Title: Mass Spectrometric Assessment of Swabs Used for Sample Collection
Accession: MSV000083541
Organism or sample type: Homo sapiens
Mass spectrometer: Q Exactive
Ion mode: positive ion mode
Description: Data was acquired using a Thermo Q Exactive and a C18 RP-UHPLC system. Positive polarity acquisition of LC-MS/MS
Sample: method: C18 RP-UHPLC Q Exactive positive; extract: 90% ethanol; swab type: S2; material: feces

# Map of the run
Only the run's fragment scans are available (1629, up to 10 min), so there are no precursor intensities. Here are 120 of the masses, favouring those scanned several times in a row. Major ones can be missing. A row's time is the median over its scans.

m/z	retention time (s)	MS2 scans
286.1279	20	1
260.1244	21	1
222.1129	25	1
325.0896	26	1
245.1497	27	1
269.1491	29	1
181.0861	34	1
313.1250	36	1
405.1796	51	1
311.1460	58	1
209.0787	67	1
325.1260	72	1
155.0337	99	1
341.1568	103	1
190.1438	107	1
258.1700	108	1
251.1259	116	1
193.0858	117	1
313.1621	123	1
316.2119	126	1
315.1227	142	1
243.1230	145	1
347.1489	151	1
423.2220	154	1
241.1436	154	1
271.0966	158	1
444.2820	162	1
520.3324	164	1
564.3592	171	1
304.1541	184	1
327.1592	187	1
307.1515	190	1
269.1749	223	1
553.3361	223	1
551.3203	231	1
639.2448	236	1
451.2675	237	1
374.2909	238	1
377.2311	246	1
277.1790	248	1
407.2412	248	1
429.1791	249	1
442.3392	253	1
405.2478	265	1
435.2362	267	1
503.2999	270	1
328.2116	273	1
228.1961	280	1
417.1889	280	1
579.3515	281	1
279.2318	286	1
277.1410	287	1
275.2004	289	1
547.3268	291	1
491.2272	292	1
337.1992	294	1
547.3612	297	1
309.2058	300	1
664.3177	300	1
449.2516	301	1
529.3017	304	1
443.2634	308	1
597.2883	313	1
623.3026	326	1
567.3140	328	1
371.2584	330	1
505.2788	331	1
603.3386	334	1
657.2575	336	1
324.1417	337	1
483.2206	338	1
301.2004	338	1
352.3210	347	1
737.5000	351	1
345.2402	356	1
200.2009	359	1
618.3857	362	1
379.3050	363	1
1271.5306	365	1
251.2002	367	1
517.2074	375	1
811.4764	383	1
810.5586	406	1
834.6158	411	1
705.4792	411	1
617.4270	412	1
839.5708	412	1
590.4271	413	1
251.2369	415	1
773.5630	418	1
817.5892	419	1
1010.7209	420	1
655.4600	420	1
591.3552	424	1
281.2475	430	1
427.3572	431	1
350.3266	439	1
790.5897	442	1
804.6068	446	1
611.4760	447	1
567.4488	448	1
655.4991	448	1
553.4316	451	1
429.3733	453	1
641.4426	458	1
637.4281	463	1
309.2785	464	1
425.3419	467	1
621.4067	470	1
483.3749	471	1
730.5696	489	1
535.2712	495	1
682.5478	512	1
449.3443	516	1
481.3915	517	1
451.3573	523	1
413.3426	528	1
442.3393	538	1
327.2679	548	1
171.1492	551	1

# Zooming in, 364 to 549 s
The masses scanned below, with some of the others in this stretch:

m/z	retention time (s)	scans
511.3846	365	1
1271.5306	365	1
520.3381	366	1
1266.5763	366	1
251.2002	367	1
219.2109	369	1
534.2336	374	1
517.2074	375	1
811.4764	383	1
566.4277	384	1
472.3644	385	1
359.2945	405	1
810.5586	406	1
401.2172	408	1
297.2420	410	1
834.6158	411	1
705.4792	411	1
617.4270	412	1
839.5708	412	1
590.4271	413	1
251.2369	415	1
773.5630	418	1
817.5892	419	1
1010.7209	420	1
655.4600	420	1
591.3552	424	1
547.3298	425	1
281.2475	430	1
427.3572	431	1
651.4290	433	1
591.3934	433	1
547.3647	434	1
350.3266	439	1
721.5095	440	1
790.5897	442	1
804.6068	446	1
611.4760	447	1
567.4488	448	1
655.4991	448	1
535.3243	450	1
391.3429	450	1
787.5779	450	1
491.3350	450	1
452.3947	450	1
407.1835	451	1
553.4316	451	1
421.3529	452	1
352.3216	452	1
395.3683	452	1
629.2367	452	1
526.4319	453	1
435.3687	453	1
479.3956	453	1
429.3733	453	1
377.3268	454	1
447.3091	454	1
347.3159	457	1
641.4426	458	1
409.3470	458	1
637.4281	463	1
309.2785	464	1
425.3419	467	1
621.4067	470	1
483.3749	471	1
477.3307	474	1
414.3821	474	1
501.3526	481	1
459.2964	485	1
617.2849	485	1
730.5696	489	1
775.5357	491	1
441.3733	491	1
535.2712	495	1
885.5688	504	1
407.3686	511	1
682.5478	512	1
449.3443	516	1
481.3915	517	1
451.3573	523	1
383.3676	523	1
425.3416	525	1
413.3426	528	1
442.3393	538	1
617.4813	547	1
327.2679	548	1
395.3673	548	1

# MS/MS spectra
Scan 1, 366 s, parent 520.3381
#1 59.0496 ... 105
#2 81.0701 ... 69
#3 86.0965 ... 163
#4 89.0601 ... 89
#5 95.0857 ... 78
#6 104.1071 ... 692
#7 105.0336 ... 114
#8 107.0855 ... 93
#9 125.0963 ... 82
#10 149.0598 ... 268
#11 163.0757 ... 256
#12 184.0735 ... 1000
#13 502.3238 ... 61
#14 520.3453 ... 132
LPC 18:2, C26H50NO7P, [M+H]+; lysophosphatidylcholine by its class-specific fragments. Double-bond position and branching are not determined.
Annotated peaks:
59.0496 = C3H7O+
81.0701 = C6H9+
86.0965 = C5H12N+
95.0857 = C7H11+
104.1071 = C5H14NO+
105.0336 = C7H5O+
107.0855 = C8H11+
125.0963 = C8H13O+
149.0598 = C9H9O2+
163.0757 = C10H11O2+
184.0735 = C5H15NO4P+
520.3453 = precursor

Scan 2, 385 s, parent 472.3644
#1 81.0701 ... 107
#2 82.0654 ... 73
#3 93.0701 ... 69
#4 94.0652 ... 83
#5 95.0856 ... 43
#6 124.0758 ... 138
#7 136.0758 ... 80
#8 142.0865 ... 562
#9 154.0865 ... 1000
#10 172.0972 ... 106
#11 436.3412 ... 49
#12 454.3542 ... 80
A weak lead: Cer 26:2;O5, C26H49NO6, [M+H]+.
Annotated peaks:
81.0701 = C6H9+
82.0654 = C5H8N+
93.0701 = C7H9+
94.0652 = C6H8N+
95.0856 = C7H11+
124.0758 = C7H10NO+
136.0758 = C8H10NO+
142.0865 = C7H12NO2+
154.0865 = C8H12NO2+
172.0972 = C8H14NO3+
436.3412 = C26H46NO4+ (loss of 2 H2O)
454.3542 = C26H48NO5+ (loss of H2O)

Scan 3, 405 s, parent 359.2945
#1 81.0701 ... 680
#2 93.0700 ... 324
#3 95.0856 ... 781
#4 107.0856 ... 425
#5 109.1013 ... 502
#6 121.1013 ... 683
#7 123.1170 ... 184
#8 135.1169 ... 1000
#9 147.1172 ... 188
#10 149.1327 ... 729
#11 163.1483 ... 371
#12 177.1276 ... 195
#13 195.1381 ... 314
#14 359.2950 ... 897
C24H40O3, seen as [M+H-H2O]+. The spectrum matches Lithocholic acid, CC(CCC(=O)O)C1CCC2C3CCC4CC(O)CCC4(C)C3CCC12C (MSI level 2).
Annotated peaks:
81.0701 = C6H9+
93.0700 = C7H9+
95.0856 = C7H11+
107.0856 = C8H11+
109.1013 = C8H13+
121.1013 = C9H13+
123.1170 = C9H15+
135.1169 = C10H15+
147.1172 = C11H15+
149.1327 = C11H17+
163.1483 = C12H19+
177.1276 = C12H17O+
195.1381 = C12H19O2+
359.2950 = precursor

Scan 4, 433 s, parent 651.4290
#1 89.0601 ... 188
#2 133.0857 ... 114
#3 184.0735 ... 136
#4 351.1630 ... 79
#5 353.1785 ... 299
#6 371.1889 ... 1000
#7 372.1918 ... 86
Tentative composition C31H64NaO12+. This ion alone may not settle the call.

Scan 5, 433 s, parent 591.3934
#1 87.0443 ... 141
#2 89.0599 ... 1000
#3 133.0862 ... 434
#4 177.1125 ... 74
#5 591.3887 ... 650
Candidate ion formulas, none certain: C31H59O8S+ 0.75. Top candidate: [M+H]+ of C31H58O8S. Low-mass fragments fit 133.0862 C6H13O3+, 89.0599 C4H9O2+, 87.0443 C4H7O2+. Often a marker: 133.0862 (polyethylene glycol unit), 89.0599 (polyethylene glycol unit); isomers are possible.

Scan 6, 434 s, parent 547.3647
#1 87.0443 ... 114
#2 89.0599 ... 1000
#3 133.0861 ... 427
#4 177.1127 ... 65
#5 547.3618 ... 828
Candidate ion formulas, none certain: C32H51O7+ 0.29. Low-mass fragments fit 133.0861 C6H13O3+, 89.0599 C4H9O2+, 87.0443 C4H7O2+. Often a marker: 133.0861 (polyethylene glycol unit), 89.0599 (polyethylene glycol unit); isomers are possible.

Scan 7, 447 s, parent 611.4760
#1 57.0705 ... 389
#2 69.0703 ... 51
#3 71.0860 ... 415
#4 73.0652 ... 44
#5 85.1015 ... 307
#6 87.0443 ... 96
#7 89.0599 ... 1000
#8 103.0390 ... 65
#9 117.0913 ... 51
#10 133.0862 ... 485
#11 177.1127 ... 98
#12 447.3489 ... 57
Low-mass fragments fit 133.0862 C6H13O3+, 117.0913 C6H13O2+, 103.0390 C4H7O3+, 89.0599 C4H9O2+, 87.0443 C4H7O2+, 85.1015 C6H13+, 71.0860 C5H11+, 69.0703 C5H9+, 57.0705 C4H9+. Often a marker: 133.0862 (polyethylene glycol unit), 89.0599 (polyethylene glycol unit); isomers are possible.

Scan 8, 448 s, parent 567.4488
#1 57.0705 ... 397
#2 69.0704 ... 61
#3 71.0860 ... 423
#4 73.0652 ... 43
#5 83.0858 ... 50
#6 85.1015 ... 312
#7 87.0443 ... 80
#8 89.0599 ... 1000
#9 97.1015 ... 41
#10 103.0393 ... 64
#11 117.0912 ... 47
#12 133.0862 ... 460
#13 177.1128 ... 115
[M+H]+ of C30H62O9; a weak lead is CCCCCCCCCCCCCCOCCOCCOCCOCCOCCOCCOCCOCCO or something close to it.
Annotated peaks:
57.0705 = C4H9+
69.0704 = C5H9+
71.0860 = C5H11+
73.0652 = C4H9O+
83.0858 = C6H11+
85.1015 = C6H13+
87.0443 = C4H7O2+
89.0599 = C4H9O2+
97.1015 = C7H13+
103.0393 = C4H7O3+
117.0912 = C6H13O2+
133.0862 = C6H13O3+
177.1128 = C8H17O4+

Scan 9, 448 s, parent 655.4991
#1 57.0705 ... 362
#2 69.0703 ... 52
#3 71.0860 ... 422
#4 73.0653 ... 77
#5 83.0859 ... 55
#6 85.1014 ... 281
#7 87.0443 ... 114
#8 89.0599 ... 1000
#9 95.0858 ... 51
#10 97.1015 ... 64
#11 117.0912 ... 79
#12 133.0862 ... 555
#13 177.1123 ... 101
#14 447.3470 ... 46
[M+H]+ of C34H70O11; a weak lead is CCCCCCCCCCCCCCOCCOCCOCCOCCOCCOCCOCCOCCOCCOCCO or something close to it.
Annotated peaks:
57.0705 = C4H9+
69.0703 = C5H9+
71.0860 = C5H11+
73.0653 = C4H9O+
83.0859 = C6H11+
85.1014 = C6H13+
87.0443 = C4H7O2+
89.0599 = C4H9O2+
95.0858 = C7H11+
97.1015 = C7H13+
117.0912 = C6H13O2+
133.0862 = C6H13O3+
177.1123 = C8H17O4+

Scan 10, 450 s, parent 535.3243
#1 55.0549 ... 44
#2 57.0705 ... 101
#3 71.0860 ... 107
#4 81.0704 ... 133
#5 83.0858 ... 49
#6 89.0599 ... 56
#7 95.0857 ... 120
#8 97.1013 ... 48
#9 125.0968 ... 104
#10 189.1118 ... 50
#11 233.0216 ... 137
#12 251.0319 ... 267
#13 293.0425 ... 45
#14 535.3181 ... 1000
Candidate ion formulas, none certain: C28H48NaO8+ 0.32. Low-mass fragments fit 125.0968 C8H13O+, 97.1013 C7H13+, 95.0857 C7H11+, 89.0599 C4H9O2+, 83.0858 C6H11+, 81.0704 C6H9+, 71.0860 C5H11+, 57.0705 C4H9+, 55.0549 C4H7+. Often a marker: 89.0599 (polyethylene glycol unit); isomers are possible.

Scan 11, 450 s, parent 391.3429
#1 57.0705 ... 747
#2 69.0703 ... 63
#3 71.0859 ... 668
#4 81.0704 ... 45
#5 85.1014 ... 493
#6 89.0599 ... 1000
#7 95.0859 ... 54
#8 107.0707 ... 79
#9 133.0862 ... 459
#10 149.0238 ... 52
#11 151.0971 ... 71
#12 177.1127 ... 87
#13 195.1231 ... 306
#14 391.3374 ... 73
[M+H]+ of C22H46O5; a weak lead is 2-[2-[2-(2-tetradecoxyethoxy)ethoxy]ethoxy]ethanol, CCCCCCCCCCCCCCOCCOCCOCCOCCO or something close to it. Likely class: Organooxygen compounds.
Annotated peaks:
57.0705 = C4H9+
69.0703 = C5H9+
71.0859 = C5H11+
81.0704 = C6H9+
85.1014 = C6H13+
95.0859 = C7H11+
107.0707 = C4H11O3+
151.0971 = C6H15O4+
195.1231 = C8H19O5+

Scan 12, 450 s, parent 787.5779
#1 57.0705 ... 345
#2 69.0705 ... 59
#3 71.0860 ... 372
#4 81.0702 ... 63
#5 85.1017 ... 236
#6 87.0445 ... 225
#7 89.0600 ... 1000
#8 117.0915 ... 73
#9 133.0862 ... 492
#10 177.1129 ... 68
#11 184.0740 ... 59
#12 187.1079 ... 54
[M+H]+ of C40H82O14; a weak lead is CCCCCCCCCCCCCCOCCOCCOCCOCCOCCOCCOCCOCCOCCOCCOCCOCCOCCO or something close to it.
Annotated peaks:
57.0705 = C4H9+
69.0705 = C5H9+
71.0860 = C5H11+
81.0702 = C6H9+
85.1017 = C6H13+
87.0445 = C4H7O2+
89.0600 = C4H9O2+
117.0915 = C6H13O2+
133.0862 = C6H13O3+
177.1129 = C8H17O4+
Candidates for C40H82O14 [M+H]+, with the chance of each:
CCCCCCCCCCCCCCOCCOCCOCCOCCOCCOCCOCCOCCOCCOCCOCCOCCOCCO: 0.41
something else: 0.59

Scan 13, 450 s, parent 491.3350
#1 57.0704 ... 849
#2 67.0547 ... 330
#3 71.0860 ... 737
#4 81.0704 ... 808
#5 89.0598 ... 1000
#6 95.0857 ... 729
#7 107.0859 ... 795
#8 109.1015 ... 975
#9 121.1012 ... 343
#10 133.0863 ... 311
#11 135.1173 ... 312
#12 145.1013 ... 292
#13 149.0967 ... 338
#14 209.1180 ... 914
Tentative composition C29H47O6+. A better scan would help confirm this.
Annotated peaks:
57.0704 = C4H9+
67.0547 = C5H7+
71.0860 = C5H11+
81.0704 = C6H9+
95.0857 = C7H11+
107.0859 = C8H11+
109.1015 = C8H13+
121.1012 = C9H13+
135.1173 = C10H15+
145.1013 = C11H13+
149.0967 = C10H13O+
209.1180 = C12H17O3+

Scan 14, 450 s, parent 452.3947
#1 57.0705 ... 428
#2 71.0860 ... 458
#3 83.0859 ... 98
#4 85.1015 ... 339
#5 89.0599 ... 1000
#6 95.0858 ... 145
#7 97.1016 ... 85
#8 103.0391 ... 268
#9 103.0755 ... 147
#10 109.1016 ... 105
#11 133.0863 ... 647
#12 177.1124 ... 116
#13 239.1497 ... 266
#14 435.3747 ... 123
[M+NH4]+ of C24H50O6; a weak lead is CCCCCCCCCCCCCCOCCOCCOCCOCCOCCO or something close to it. Likely class: Organooxygen compounds.
Annotated peaks:
57.0705 = C4H9+
71.0860 = C5H11+
83.0859 = C6H11+
85.1015 = C6H13+
95.0858 = C7H11+
97.1016 = C7H13+
103.0391 = C4H7O3+
103.0755 = C5H11O2+
109.1016 = C8H13+
239.1497 = C10H23O6+

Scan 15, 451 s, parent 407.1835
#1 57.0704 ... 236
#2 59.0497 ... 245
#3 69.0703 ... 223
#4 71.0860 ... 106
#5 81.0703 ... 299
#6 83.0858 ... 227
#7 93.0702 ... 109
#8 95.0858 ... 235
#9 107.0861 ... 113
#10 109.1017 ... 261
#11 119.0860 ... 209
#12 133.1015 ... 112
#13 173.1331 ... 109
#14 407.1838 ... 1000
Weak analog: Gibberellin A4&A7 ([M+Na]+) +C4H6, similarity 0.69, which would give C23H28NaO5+. Candidate ion formulas, none certain: C18H32O8P+ 0.38; C23H28NaO5+ 0.08. Low-mass fragments fit 173.1331 C13H17+, 133.1015 C10H13+, 119.0860 C9H11+, 109.1017 C8H13+, 107.0861 C8H11+, 95.0858 C7H11+, 93.0702 C7H9+, 83.0858 C6H11+, 81.0703 C6H9+, 71.0860 C5H11+, 69.0703 C5H9+, 59.0497 C3H7O+, 57.0704 C4H9+.

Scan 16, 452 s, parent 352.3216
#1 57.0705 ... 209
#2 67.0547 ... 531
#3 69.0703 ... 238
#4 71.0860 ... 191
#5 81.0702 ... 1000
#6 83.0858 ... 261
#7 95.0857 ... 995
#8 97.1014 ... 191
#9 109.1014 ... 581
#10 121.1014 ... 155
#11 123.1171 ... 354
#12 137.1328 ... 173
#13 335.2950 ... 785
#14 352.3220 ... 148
A weak lead: FA 22:3, C22H38O2, [M+NH4]+.
Annotated peaks:
57.0705 = C4H9+
67.0547 = C5H7+
69.0703 = C5H9+
71.0860 = C5H11+
81.0702 = C6H9+
83.0858 = C6H11+
95.0857 = C7H11+
97.1014 = C7H13+
109.1014 = C8H13+
121.1014 = C9H13+
123.1171 = C9H15+
137.1328 = C10H17+
335.2950 = C22H39O2+ (loss of NH3)
352.3220 = precursor

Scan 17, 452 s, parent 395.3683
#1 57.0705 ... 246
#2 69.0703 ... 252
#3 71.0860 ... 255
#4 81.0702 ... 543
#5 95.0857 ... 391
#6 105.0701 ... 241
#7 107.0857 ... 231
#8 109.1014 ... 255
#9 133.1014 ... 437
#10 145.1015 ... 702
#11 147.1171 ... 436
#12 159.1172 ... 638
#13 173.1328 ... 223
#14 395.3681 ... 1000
Ion C29H47+, likely [M+H-2H2O]+ of C29H50O2; structure open. Likely class: Steroids and steroid derivatives.
Annotated peaks:
57.0705 = C4H9+
69.0703 = C5H9+
71.0860 = C5H11+
81.0702 = C6H9+
95.0857 = C7H11+
105.0701 = C8H9+
107.0857 = C8H11+
109.1014 = C8H13+
133.1014 = C10H13+
145.1015 = C11H13+
147.1171 = C11H15+
159.1172 = C12H15+
173.1328 = C13H17+
395.3681 = precursor

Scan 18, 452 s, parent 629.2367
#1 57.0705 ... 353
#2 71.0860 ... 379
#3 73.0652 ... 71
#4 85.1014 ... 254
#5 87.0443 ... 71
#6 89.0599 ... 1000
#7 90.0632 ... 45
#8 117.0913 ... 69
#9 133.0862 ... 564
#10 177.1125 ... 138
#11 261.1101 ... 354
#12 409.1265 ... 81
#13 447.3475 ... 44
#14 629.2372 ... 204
Candidate ion formulas, none certain: C29H42O13P+ 0.15. Low-mass fragments fit 133.0862 C6H13O3+, 117.0913 C6H13O2+, 89.0599 C4H9O2+, 87.0443 C4H7O2+, 85.1014 C6H13+, 73.0652 C4H9O+, 71.0860 C5H11+, 57.0705 C4H9+. Often a marker: 133.0862 (polyethylene glycol unit), 89.0599 (polyethylene glycol unit); isomers are possible.

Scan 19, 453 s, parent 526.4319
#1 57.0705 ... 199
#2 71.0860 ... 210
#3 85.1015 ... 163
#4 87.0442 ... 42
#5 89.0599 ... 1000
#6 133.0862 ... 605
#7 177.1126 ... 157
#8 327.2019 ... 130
[M+NH4]+ of C27H56O8; a weak lead is CCCCCCCCCCCCCOCCOCCOCCOCCOCCOCCOCCO or something close to it.
Annotated peaks:
57.0705 = C4H9+
71.0860 = C5H11+
85.1015 = C6H13+
87.0442 = C4H7O2+
327.2019 = C14H31O8+

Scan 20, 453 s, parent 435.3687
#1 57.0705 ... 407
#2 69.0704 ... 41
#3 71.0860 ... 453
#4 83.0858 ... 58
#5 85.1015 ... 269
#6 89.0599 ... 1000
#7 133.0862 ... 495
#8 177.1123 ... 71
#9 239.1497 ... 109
Appears at about the same time as scan 14, and together they fit one molecule, C24H50O6, as [M+NH4]+ there and [M+H]+ here. [M+H]+ of C24H50O6; a weak lead is CCCCCCCCCCCCCCOCCOCCOCCOCCOCCO or something close to it.
Annotated peaks:
57.0705 = C4H9+
69.0704 = C5H9+
71.0860 = C5H11+
83.0858 = C6H11+
85.1015 = C6H13+
239.1497 = C10H23O6+

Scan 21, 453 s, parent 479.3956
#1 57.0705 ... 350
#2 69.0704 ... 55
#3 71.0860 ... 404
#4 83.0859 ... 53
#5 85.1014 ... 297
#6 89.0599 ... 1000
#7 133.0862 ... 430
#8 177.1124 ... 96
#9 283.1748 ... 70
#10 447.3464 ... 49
[M+H]+ of C26H54O7; a weak lead is 3,6,9,12,15,18-Hexaoxadotriacontan-1-ol, CCCCCCCCCCCCCCOCCOCCOCCOCCOCCOCCO or something close to it. Likely class: Organooxygen compounds.
Annotated peaks:
57.0705 = C4H9+
69.0704 = C5H9+
71.0860 = C5H11+
83.0859 = C6H11+
85.1014 = C6H13+
283.1748 = C12H27O7+

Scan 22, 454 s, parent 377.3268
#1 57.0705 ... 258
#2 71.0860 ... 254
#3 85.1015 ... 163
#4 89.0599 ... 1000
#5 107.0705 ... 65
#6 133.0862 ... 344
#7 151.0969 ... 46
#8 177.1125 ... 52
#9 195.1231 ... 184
[M+H]+ of C21H44O5; a weak lead is 2-[2-[2-(2-tridecoxyethoxy)ethoxy]ethoxy]ethanol, CCCCCCCCCCCCCOCCOCCOCCOCCO or something close to it.
Annotated peaks:
57.0705 = C4H9+
71.0860 = C5H11+
85.1015 = C6H13+
107.0705 = C4H11O3+
151.0969 = C6H15O4+
195.1231 = C8H19O5+

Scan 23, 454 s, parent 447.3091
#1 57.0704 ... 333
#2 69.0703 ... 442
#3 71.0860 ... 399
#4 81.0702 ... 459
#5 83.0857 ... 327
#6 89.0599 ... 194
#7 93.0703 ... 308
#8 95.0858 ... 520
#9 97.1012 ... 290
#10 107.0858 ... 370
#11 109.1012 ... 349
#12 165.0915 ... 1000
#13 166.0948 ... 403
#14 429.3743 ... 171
Tentative composition C27H43O5+. A better scan would help confirm this.
Annotated peaks:
57.0704 = C4H9+
69.0703 = C5H9+
71.0860 = C5H11+
81.0702 = C6H9+
83.0857 = C6H11+
93.0703 = C7H9+
95.0858 = C7H11+
97.1012 = C7H13+
107.0858 = C8H11+
109.1012 = C8H13+
165.0915 = C10H13O2+

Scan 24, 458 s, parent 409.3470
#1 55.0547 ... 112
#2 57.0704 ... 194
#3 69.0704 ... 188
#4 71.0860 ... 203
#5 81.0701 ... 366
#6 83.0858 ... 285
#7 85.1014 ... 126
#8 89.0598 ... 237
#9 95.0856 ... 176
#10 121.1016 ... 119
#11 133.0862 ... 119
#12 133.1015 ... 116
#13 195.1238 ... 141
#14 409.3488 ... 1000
Tentative composition C29H45O+. May be an in-source fragment.
Annotated peaks:
55.0547 = C4H7+
57.0704 = C4H9+
69.0704 = C5H9+
71.0860 = C5H11+
81.0701 = C6H9+
83.0858 = C6H11+
85.1014 = C6H13+
95.0856 = C7H11+
121.1016 = C9H13+
133.1015 = C10H13+
409.3488 = precursor

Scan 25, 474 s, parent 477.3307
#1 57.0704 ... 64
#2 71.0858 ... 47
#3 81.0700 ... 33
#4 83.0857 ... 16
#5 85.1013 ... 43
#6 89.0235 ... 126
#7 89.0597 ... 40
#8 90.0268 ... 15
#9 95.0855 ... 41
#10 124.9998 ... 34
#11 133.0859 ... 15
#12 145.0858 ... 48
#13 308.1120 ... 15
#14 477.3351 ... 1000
Low-mass fragments fit 95.0855 C7H11+, 89.0597 C4H9O2+, 89.0235 C3H5O3+, 85.1013 C6H13+, 83.0857 C6H11+, 81.0700 C6H9+, 71.0858 C5H11+, 57.0704 C4H9+. Often a marker: 89.0597 (polyethylene glycol unit); isomers are possible.

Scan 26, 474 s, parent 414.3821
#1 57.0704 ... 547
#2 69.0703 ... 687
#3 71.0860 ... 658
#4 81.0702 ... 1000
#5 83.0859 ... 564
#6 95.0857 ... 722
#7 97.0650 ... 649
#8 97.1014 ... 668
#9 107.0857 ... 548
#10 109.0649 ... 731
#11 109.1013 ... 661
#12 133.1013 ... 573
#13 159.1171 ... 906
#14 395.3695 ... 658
Tentative composition C29H49O+. The selected precursor is its M+1 isotope peak.

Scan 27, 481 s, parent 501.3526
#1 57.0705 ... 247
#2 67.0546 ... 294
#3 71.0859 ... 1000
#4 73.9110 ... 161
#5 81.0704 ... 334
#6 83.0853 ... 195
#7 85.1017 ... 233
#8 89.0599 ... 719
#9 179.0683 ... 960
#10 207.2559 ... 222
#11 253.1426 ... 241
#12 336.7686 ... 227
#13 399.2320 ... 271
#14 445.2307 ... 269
Low-mass fragments fit 89.0599 C4H9O2+, 85.1017 C6H13+, 83.0853 C6H11+, 81.0704 C6H9+, 71.0859 C5H11+, 67.0546 C5H7+, 57.0705 C4H9+. Often a marker: 89.0599 (polyethylene glycol unit); isomers are possible.

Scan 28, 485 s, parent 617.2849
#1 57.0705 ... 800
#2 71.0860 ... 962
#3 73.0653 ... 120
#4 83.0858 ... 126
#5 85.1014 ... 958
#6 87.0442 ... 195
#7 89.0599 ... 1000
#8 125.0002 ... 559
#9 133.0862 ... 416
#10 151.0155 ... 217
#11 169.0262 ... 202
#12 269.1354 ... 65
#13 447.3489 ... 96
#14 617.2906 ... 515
Low-mass fragments fit 133.0862 C6H13O3+, 89.0599 C4H9O2+, 87.0442 C4H7O2+, 85.1014 C6H13+, 83.0858 C6H11+, 73.0653 C4H9O+, 71.0860 C5H11+, 57.0705 C4H9+. Often a marker: 133.0862 (polyethylene glycol unit), 89.0599 (polyethylene glycol unit); isomers are possible.

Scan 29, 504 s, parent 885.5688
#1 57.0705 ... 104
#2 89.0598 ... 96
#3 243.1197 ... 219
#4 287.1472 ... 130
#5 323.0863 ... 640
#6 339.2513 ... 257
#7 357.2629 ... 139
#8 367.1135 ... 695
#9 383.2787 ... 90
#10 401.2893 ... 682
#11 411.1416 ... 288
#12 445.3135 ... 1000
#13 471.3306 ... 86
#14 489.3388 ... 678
Low-mass fragments fit 89.0598 C4H9O2+, 57.0705 C4H9+.

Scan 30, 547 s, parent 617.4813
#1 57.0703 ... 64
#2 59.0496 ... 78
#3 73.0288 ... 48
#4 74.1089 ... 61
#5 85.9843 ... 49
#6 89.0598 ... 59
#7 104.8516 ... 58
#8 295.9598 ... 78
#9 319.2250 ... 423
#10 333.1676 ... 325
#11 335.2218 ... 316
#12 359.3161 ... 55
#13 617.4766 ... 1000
Low-mass fragments fit 89.0598 C4H9O2+, 73.0288 C3H5O2+, 59.0496 C3H7O+, 57.0703 C4H9+.

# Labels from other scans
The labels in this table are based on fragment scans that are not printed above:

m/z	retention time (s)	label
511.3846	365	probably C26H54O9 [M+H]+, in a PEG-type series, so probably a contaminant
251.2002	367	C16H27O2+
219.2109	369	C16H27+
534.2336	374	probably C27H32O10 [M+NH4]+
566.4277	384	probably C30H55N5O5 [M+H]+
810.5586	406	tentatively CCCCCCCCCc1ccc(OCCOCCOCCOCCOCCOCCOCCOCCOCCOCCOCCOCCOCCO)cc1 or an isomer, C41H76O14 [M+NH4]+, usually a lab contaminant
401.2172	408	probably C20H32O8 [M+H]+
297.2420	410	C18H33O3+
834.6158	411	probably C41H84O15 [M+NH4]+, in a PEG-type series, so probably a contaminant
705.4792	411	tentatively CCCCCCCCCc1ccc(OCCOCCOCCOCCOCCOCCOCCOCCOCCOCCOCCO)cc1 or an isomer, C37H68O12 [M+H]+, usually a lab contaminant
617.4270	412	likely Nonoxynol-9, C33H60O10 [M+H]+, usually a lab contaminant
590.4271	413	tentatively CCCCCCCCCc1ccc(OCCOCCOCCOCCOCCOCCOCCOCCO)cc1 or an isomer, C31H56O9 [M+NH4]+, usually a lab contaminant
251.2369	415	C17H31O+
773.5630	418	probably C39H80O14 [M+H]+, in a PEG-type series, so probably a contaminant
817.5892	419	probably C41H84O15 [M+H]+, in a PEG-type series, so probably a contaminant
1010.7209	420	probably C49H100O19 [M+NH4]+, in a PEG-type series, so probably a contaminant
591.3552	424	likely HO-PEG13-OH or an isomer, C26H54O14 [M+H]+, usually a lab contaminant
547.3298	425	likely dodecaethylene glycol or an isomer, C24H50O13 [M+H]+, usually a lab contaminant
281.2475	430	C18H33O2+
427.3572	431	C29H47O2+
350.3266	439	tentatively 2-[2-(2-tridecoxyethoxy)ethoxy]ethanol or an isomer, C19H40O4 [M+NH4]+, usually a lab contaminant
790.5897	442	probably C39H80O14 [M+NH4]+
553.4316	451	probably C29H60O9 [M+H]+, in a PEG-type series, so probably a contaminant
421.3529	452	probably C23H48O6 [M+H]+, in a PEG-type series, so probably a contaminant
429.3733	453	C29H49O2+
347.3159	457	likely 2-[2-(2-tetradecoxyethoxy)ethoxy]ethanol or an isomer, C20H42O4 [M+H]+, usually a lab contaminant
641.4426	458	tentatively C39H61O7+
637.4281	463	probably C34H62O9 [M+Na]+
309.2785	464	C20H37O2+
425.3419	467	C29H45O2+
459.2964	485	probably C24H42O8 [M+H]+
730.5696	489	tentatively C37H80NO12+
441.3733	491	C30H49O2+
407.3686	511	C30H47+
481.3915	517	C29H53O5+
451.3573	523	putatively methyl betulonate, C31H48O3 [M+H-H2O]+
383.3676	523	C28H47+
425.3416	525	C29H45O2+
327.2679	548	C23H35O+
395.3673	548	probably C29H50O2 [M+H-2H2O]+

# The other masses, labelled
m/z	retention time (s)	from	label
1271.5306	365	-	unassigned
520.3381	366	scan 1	LPC 18:2, C26H50NO7P [M+H]+
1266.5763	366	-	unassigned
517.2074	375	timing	probably [M+H]+ of the molecule that gives 534.2336 (C27H32O10)
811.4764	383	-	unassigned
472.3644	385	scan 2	tentatively Cer 26:2;O5, C26H49NO6 [M+H]+
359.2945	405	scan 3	putatively Lithocholic acid, C24H40O3 [M+H-H2O]+
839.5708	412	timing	probably [M+Na]+ of the molecule that gives 834.6158 (C41H84O15), in a PEG-type series, so probably a contaminant
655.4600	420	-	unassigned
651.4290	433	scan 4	tentatively C31H64NaO12+
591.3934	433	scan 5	unassigned
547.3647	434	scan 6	unassigned
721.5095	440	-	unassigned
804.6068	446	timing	probably [M+NH4]+ of the molecule that gives 787.5779 (C40H82O14), usually a lab contaminant
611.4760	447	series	probably an ethoxylated polymer, in a series with steps of C2H4O
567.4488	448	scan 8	tentatively CCCCCCCCCCCCCCOCCOCCOCCOCCOCCOCCOCCOCCO or an isomer, C30H62O9 [M+H]+, usually a lab contaminant
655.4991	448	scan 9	tentatively CCCCCCCCCCCCCCOCCOCCOCCOCCOCCOCCOCCOCCOCCOCCO or an isomer, C34H70O11 [M+H]+, usually a lab contaminant
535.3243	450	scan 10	unassigned
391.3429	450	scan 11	tentatively 2-[2-[2-(2-tetradecoxyethoxy)ethoxy]ethoxy]ethanol or an isomer, C22H46O5 [M+H]+, usually a lab contaminant
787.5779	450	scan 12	tentatively CCCCCCCCCCCCCCOCCOCCOCCOCCOCCOCCOCCOCCOCCOCCOCCOCCOCCO or an isomer, C40H82O14 [M+H]+, usually a lab contaminant
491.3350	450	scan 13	tentatively C29H47O6+
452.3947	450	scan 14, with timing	probably [M+NH4]+ of the molecule that gives 435.3687 (tentatively CCCCCCCCCCCCCCOCCOCCOCCOCCOCCO or an isomer), usually a lab contaminant
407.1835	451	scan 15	unassigned
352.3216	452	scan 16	tentatively FA 22:3, C22H38O2 [M+NH4]+
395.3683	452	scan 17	probably C29H50O2 [M+H-2H2O]+
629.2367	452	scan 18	unassigned
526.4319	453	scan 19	tentatively CCCCCCCCCCCCCOCCOCCOCCOCCOCCOCCOCCO or an isomer, C27H56O8 [M+NH4]+, usually a lab contaminant
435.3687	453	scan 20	tentatively CCCCCCCCCCCCCCOCCOCCOCCOCCOCCO or an isomer, C24H50O6 [M+H]+, usually a lab contaminant
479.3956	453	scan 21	tentatively 3,6,9,12,15,18-Hexaoxadotriacontan-1-ol or an isomer, C26H54O7 [M+H]+, usually a lab contaminant
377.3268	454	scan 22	tentatively 2-[2-[2-(2-tridecoxyethoxy)ethoxy]ethoxy]ethanol or an isomer, C21H44O5 [M+H]+, usually a lab contaminant
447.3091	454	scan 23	tentatively C27H43O5+
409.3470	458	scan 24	tentatively C29H45O+
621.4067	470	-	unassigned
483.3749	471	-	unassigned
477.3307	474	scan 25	unassigned
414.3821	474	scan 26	perhaps an isotope peak of C29H49O+
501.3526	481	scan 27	unassigned
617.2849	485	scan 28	unassigned
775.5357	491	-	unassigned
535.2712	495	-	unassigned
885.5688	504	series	probably an ethoxylated polymer, in a series with steps of C2H4O
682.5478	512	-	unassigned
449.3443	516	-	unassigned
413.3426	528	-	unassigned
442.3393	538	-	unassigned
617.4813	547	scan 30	unassigned

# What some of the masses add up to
- At 374 s, 2 masses probably come from one molecule, C27H32O10: 534.2336 [M+NH4]+ and 517.2074 [M+H]+.
- At 411 s, 2 masses probably come from one molecule, C41H84O15, in a PEG-type series, so probably a contaminant: 834.6158 [M+NH4]+ and 839.5708 [M+Na]+.
- At 450 s, 2 masses probably come from one molecule, tentatively CCCCCCCCCCCCCCOCCOCCOCCOCCOCCOCCOCCOCCOCCOCCOCCOCCOCCO or an isomer (C40H82O14), usually a lab contaminant: 787.5779 [M+H]+ and 804.6068 [M+NH4]+.
- At 453 s, 2 masses probably come from one molecule, tentatively CCCCCCCCCCCCCCOCCOCCOCCOCCOCCO or an isomer (C24H50O6), usually a lab contaminant: 435.3687 [M+H]+ and 452.3947 [M+NH4]+.